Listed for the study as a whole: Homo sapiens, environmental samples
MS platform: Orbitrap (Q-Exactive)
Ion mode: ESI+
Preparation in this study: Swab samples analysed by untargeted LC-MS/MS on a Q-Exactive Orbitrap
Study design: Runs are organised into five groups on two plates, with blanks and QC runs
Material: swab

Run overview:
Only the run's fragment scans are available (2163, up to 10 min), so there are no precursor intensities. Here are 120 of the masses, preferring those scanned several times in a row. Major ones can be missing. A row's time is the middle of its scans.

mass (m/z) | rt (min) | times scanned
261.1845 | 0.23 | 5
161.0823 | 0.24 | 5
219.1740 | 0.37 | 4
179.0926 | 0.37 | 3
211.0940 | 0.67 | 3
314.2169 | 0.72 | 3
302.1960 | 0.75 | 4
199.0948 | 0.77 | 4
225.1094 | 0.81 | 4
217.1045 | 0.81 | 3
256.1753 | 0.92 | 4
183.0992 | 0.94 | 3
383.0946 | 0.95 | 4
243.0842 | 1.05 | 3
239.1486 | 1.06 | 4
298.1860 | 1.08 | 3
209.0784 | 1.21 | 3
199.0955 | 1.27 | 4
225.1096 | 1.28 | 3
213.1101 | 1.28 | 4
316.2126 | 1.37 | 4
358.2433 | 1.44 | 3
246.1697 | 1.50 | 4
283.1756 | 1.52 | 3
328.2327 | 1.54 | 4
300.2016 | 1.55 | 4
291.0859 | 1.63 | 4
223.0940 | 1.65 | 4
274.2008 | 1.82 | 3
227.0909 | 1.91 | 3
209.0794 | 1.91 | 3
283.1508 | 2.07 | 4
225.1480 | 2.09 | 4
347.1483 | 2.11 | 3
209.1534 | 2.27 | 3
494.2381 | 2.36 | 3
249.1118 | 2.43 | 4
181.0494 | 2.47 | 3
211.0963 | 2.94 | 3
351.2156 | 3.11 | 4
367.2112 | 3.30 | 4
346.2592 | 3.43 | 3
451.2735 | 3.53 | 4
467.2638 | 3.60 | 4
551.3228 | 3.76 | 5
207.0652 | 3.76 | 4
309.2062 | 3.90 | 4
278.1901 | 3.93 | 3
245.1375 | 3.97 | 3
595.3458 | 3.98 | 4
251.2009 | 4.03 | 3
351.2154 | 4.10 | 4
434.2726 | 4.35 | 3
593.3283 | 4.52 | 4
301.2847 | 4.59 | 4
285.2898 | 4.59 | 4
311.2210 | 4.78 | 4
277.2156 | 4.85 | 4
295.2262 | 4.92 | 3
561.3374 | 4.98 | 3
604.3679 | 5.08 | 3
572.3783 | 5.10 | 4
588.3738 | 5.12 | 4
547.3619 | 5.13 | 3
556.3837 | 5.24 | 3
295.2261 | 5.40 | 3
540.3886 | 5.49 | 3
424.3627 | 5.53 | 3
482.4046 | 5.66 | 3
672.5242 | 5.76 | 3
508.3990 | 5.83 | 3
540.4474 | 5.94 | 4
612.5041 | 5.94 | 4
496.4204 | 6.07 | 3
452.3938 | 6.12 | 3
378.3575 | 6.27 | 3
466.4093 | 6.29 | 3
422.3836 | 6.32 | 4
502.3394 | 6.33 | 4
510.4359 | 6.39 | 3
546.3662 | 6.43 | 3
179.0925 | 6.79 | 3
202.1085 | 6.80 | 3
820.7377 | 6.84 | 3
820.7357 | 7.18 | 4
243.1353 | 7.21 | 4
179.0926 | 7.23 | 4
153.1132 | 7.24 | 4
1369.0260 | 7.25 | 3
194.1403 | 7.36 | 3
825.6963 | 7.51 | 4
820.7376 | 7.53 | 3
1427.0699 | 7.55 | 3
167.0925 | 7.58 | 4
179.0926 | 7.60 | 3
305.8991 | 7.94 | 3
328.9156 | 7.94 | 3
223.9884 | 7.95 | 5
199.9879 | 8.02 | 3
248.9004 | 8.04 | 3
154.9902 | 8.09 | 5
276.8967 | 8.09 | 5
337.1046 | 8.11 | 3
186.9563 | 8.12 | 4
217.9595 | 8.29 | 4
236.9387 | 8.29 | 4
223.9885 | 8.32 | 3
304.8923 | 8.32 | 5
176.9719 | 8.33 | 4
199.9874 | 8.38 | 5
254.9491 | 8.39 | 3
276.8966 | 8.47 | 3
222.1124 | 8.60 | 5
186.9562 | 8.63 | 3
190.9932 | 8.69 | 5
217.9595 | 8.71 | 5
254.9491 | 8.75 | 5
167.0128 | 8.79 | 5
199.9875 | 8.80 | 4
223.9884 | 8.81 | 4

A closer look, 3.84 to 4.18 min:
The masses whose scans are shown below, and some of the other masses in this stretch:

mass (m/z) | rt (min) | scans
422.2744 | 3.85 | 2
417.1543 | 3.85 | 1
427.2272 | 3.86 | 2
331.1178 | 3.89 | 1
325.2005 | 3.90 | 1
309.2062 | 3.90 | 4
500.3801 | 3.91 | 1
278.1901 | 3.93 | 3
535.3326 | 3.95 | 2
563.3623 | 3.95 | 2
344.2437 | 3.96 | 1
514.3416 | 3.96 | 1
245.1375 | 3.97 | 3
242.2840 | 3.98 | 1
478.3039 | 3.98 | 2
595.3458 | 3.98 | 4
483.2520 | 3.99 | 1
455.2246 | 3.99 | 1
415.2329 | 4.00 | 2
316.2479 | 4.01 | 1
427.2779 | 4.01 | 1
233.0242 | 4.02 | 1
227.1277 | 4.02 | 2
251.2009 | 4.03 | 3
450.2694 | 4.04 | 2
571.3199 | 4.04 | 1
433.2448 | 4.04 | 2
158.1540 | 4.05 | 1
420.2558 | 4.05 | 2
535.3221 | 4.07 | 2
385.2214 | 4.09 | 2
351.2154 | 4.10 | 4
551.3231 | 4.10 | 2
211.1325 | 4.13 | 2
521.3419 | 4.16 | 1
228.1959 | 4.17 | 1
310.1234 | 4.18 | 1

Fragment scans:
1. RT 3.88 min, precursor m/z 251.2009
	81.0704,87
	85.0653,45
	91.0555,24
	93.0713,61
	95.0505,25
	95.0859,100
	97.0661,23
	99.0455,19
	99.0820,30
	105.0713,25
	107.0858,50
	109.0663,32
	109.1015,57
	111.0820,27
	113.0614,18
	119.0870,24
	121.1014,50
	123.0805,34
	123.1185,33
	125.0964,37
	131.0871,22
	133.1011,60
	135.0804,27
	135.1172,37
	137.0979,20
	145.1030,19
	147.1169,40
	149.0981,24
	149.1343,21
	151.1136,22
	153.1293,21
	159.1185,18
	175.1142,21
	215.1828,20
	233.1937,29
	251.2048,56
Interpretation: Small ions: 147.1169 C11H15+, 135.1172 C10H15+, 135.0804 C9H11O+, 133.1011 C10H13+, 125.0964 C8H13O+, 123.0805 C8H11O+, 121.1014 C9H13+, 109.1015 C8H13+, 107.0858 C8H11+, 95.0859 C7H11+, 85.0653 C5H9O+, 81.0704 C6H9+.

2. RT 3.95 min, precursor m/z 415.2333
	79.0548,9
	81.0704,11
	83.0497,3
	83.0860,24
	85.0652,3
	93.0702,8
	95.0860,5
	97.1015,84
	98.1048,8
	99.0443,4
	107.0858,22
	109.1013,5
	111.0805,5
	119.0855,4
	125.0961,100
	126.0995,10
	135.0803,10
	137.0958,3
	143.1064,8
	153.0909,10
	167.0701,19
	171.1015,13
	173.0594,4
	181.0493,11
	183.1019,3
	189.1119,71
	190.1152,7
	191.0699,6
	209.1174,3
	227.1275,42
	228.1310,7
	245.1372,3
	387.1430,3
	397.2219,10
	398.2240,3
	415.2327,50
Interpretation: The ion is C21H35O8+.
Assigned peaks:
79.0548 C6H7+
81.0704 C6H9+
83.0860 C6H11+
93.0702 C7H9+
95.0860 C7H11+
97.1015 C7H13+
107.0858 C8H11+
109.1013 C8H13+
111.0805 C7H11O+
125.0961 C8H13O+
135.0803 C9H11O+
143.1064 C8H15O2+
153.0909 C9H13O2+
167.0701 C9H11O3+
171.1015 C9H15O3+
181.0493 C9H9O4+
189.1119 C9H17O4+
191.0699 C11H11O3+
227.1275 C12H19O4+
397.2219 C21H33O7+ loss of H2O
415.2327 precursor

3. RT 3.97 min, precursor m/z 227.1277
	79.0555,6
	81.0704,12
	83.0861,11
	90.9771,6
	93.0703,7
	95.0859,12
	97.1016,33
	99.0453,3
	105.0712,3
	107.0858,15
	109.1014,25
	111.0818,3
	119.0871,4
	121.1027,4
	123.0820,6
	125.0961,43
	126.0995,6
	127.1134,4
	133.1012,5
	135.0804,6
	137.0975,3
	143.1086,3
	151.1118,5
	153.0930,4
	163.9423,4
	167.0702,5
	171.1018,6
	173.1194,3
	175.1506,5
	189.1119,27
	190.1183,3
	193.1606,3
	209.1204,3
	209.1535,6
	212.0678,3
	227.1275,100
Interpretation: The ion is C12H19O4+. Possibly formed in the source.
Assigned peaks:
81.0704 C6H9+
83.0861 C6H11+
93.0703 C7H9+
95.0859 C7H11+
97.1016 C7H13+
107.0858 C8H11+
109.1014 C8H13+
125.0961 C8H13O+
133.1012 C10H13+ loss of C2H6O4
135.0804 C9H11O+ loss of C3H8O3
151.1118 C10H15O+ loss of C2H4O3
167.0702 C9H11O3+ loss of C3H8O
171.1018 C9H15O3+ loss of C3H4O
189.1119 C9H17O4+ loss of C3H2
227.1275 precursor

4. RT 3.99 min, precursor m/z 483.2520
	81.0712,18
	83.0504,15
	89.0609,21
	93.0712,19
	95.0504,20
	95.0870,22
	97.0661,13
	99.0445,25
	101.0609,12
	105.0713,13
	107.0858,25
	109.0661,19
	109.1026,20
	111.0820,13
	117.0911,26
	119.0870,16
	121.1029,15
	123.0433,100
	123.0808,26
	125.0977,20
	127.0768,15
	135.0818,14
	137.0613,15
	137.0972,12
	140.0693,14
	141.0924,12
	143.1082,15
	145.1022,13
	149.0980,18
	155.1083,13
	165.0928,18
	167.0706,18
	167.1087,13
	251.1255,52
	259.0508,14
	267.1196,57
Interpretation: Small ions: 123.0808 C8H11O+, 117.0911 C6H13O2+, 107.0858 C8H11+, 99.0445 C5H7O2+.

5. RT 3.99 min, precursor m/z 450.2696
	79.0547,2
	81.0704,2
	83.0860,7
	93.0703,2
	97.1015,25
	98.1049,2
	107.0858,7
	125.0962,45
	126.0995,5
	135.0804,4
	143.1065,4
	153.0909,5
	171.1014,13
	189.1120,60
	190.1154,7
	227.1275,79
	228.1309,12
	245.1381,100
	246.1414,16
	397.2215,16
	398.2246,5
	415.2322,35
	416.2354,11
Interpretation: Ion formula probably C21H40NO9+.
Assigned peaks:
83.0860 C6H11+
97.1015 C7H13+
107.0858 C8H11+
125.0962 C8H13O+
135.0804 C9H11O+
153.0909 C9H13O2+
171.1014 C9H15O3+
189.1120 C9H17O4+
227.1275 C12H19O4+
245.1381 C12H21O5+
397.2215 C21H33O7+ loss of 2 H2O + NH3
415.2322 C21H35O8+ loss of H2O + NH3

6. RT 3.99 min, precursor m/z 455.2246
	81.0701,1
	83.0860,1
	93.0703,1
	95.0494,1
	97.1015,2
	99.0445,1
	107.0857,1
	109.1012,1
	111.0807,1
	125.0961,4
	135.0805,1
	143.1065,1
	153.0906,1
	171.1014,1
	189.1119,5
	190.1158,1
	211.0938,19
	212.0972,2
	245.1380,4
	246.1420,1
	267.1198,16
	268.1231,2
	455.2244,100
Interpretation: Ion formula probably C21H36NaO9+.
Assigned peaks:
83.0860 C6H11+
97.1015 C7H13+
107.0857 C8H11+
125.0961 C8H13O+
135.0805 C9H11O+
171.1014 C9H15O3+
189.1119 C9H17O4+
211.0938 C9H16NaO4+
245.1380 C12H21O5+
267.1198 C12H20NaO5+
455.2244 precursor

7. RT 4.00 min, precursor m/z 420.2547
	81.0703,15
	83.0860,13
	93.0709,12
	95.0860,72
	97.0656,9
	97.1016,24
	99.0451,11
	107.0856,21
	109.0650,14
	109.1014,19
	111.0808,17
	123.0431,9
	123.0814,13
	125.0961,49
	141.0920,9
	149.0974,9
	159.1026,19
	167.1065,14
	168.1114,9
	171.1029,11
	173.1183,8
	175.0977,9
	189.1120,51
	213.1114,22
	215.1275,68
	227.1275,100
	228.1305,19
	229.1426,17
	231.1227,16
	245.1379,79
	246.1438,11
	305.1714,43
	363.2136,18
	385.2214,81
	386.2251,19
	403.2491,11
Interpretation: Small ions: 125.0961 C8H13O+, 123.0814 C8H11O+, 111.0808 C7H11O+, 109.1014 C8H13+, 109.0650 C7H9O+, 107.0856 C8H11+, 97.1016 C7H13+, 97.0656 C6H9O+, 95.0860 C7H11+, 83.0860 C6H11+, 81.0703 C6H9+.

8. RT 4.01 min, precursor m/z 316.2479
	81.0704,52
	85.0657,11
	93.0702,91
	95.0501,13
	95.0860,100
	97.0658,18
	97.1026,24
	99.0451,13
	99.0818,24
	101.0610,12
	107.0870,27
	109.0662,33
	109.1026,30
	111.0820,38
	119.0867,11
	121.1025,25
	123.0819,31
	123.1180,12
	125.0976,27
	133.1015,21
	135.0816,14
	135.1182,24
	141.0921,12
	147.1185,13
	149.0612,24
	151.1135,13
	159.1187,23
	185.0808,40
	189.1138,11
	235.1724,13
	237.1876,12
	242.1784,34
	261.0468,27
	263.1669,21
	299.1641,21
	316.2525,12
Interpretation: The ion is C17H34NO4+. This scan alone may not settle the call.

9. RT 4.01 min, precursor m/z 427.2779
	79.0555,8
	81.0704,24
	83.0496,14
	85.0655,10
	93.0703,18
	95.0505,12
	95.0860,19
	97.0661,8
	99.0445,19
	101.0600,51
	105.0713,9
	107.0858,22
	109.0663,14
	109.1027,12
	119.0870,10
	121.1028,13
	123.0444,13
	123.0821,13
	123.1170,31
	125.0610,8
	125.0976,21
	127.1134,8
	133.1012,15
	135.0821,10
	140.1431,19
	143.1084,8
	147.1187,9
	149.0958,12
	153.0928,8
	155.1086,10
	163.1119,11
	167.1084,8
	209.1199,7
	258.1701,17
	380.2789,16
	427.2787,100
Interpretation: Small ions: 163.1119 C11H15O+, 140.1431 C9H18N+, 133.1012 C10H13+, 123.1170 C9H15+, 123.0444 C7H7O2+, 107.0858 C8H11+, 101.0600 C5H9O2+, 99.0445 C5H7O2+, 95.0860 C7H11+, 93.0703 C7H9+, 85.0655 C5H9O+, 83.0496 C5H7O+, 81.0704 C6H9+.

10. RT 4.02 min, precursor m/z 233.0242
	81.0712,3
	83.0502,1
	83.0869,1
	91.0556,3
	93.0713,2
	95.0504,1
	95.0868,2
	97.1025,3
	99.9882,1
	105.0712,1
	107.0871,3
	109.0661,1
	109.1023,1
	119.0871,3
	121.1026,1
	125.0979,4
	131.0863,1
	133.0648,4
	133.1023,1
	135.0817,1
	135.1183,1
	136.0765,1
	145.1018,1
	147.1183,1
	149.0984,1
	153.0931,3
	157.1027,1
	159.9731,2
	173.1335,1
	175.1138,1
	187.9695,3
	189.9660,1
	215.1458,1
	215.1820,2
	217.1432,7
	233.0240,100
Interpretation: The ion is C9H11Cl2N2O+. This scan alone may not settle the call.

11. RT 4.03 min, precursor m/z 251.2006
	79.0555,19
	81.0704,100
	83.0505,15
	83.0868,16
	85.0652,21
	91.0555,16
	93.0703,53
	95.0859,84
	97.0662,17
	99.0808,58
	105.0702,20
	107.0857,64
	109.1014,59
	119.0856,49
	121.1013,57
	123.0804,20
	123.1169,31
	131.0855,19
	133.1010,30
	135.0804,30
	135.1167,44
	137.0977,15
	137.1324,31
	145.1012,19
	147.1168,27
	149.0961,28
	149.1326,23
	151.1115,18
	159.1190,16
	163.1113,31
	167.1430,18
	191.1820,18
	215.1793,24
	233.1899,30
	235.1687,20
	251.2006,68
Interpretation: The ion is C16H27O2+.
Assigned peaks:
81.0704 C6H9+
85.0652 C5H9O+
93.0703 C7H9+
95.0859 C7H11+
99.0808 C6H11O+
105.0702 C8H9+
107.0857 C8H11+
109.1014 C8H13+
119.0856 C9H11+
121.1013 C9H13+
123.0804 C8H11O+
123.1169 C9H15+
131.0855 C10H11+
133.1010 C10H13+
135.0804 C9H11O+
135.1167 C10H15+
137.1324 C10H17+
147.1168 C11H15+
149.0961 C10H13O+
149.1326 C11H17+
151.1115 C10H15O+
163.1113 C11H15O+ loss of C5H12O
167.1430 C11H19O+ loss of C5H8O
215.1793 C16H23+ loss of 2 H2O
233.1899 C16H25O+ loss of H2O
235.1687 C15H23O2+ loss of CH4
251.2006 precursor

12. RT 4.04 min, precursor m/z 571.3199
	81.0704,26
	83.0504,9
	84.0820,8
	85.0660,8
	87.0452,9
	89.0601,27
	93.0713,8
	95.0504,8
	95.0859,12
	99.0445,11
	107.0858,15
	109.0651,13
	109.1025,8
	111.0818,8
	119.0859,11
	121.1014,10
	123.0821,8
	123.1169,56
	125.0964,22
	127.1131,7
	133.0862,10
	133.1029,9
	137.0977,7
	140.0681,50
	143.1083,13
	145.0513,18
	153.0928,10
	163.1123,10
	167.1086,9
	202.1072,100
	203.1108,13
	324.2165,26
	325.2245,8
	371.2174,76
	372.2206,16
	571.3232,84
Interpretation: Small ions: 163.1123 C11H15O+, 145.0513 C7H5N4+, 133.0862 C6H13O3+, 125.0964 C8H13O+, 123.1169 C9H15+, 121.1014 C9H13+, 119.0859 C9H11+, 109.0651 C7H9O+, 107.0858 C8H11+, 99.0445 C5H7O2+, 95.0859 C7H11+, 89.0601 C4H9O2+, 81.0704 C6H9+.

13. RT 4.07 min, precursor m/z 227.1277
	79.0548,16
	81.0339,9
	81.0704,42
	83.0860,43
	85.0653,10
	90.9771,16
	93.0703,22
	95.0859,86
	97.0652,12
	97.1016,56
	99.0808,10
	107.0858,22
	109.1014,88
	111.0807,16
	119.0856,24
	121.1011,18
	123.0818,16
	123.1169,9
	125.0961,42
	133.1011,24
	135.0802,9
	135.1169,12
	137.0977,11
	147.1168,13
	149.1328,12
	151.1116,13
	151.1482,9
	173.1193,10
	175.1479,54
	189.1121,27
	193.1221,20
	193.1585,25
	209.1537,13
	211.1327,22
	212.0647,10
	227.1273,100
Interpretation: The ion is C12H19O4+. Possibly formed in the source.
Assigned peaks:
79.0548 C6H7+
81.0339 C5H5O+
81.0704 C6H9+
83.0860 C6H11+
85.0653 C5H9O+
93.0703 C7H9+
95.0859 C7H11+
97.0652 C6H9O+
97.1016 C7H13+
99.0808 C6H11O+
107.0858 C8H11+
109.1014 C8H13+
111.0807 C7H11O+
119.0856 C9H11+
121.1011 C9H13+
123.1169 C9H15+
125.0961 C8H13O+
133.1011 C10H13+ loss of C2H6O4
135.0802 C9H11O+ loss of C3H8O3
135.1169 C10H15+ loss of C2H4O4
147.1168 C11H15+ loss of CH4O4
149.1328 C11H17+ loss of CH2O4
151.1116 C10H15O+ loss of C2H4O3
189.1121 C9H17O4+ loss of C3H2
227.1273 precursor

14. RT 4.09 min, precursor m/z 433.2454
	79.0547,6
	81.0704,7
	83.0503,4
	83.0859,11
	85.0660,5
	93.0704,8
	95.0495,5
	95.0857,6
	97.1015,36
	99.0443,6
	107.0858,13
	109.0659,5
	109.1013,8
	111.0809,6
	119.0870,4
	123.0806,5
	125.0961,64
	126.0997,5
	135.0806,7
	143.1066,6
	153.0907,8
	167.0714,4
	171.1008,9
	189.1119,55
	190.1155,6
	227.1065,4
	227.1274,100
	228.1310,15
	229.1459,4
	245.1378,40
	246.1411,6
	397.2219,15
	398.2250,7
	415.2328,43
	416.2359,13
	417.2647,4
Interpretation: Reads as magnesium adduct ion (MgC18H39N3O5S+).

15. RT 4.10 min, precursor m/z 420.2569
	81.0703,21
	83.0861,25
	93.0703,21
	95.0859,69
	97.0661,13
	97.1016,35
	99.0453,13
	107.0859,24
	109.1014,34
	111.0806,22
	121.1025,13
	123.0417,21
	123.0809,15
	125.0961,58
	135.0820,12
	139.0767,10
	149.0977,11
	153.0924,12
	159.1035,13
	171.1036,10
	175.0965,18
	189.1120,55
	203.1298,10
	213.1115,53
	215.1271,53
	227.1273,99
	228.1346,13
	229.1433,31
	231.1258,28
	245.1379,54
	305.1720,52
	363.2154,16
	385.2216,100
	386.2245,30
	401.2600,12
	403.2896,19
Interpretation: Ion formula probably C20H38NO8+.
Assigned peaks:
81.0703 C6H9+
83.0861 C6H11+
93.0703 C7H9+
95.0859 C7H11+
97.1016 C7H13+
107.0859 C8H11+
109.1014 C8H13+
111.0806 C7H11O+
123.0809 C8H11O+
125.0961 C8H13O+
171.1036 C12H13N+•
175.0965 C8H15O4+
189.1120 C9H17O4+
203.1298 C13H17NO+•
213.1115 C11H17O4+
215.1271 C11H19O4+
227.1273 C12H19O4+
229.1433 C12H21O4+
231.1258 C14H17NO2+•
245.1379 C12H21O5+
385.2216 C20H33O7+ loss of H2O + NH3

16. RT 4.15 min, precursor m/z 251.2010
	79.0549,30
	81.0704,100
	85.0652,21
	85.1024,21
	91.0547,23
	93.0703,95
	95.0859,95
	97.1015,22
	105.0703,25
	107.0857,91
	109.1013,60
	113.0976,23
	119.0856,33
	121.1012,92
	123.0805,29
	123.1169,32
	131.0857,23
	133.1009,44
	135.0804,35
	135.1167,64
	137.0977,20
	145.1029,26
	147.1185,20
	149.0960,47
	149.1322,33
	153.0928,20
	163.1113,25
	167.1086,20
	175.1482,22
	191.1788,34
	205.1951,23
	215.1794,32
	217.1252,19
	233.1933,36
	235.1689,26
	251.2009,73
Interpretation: The ion is C16H27O2+.
Assigned peaks:
79.0549 C6H7+
81.0704 C6H9+
85.0652 C5H9O+
91.0547 C7H7+
93.0703 C7H9+
95.0859 C7H11+
97.1015 C7H13+
105.0703 C8H9+
107.0857 C8H11+
109.1013 C8H13+
119.0856 C9H11+
121.1012 C9H13+
123.0805 C8H11O+
123.1169 C9H15+
131.0857 C10H11+
133.1009 C10H13+
135.0804 C9H11O+
135.1167 C10H15+
149.0960 C10H13O+
149.1322 C11H17+
163.1113 C11H15O+ loss of C5H12O
175.1482 C13H19+ loss of C3H8O2
191.1788 C14H23+ loss of C2H4O2
205.1951 C15H25+ loss of CH2O2
215.1794 C16H23+ loss of 2 H2O
235.1689 C15H23O2+ loss of CH4
251.2009 precursor

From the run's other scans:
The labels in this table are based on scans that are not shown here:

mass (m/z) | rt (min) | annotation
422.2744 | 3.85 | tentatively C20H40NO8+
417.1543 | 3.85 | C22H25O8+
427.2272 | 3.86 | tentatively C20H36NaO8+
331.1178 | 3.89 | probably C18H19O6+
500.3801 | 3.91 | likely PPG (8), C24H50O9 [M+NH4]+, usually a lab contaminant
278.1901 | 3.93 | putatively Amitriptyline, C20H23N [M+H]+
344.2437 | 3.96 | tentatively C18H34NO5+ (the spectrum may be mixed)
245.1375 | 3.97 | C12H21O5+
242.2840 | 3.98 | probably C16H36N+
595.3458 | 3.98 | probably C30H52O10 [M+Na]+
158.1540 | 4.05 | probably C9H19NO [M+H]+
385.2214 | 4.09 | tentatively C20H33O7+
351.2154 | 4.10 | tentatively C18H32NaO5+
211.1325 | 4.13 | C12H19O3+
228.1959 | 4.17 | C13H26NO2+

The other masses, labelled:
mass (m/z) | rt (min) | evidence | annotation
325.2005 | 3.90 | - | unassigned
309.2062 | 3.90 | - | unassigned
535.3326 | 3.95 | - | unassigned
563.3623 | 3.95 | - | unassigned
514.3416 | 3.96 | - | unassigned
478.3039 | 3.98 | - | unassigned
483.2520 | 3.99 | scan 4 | unassigned
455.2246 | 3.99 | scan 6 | tentatively C21H36NaO9+
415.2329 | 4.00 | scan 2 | C21H35O8+
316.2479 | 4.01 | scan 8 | probably C17H34NO4+
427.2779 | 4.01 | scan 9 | unassigned
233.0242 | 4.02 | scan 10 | probably C9H11Cl2N2O+
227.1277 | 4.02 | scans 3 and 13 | C12H19O4+
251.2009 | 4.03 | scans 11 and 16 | C16H27O2+
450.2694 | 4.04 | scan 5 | tentatively C21H40NO9+
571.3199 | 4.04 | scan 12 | unassigned
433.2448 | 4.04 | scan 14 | probably a magnesium adduct ion
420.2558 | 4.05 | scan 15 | tentatively C20H38NO8+
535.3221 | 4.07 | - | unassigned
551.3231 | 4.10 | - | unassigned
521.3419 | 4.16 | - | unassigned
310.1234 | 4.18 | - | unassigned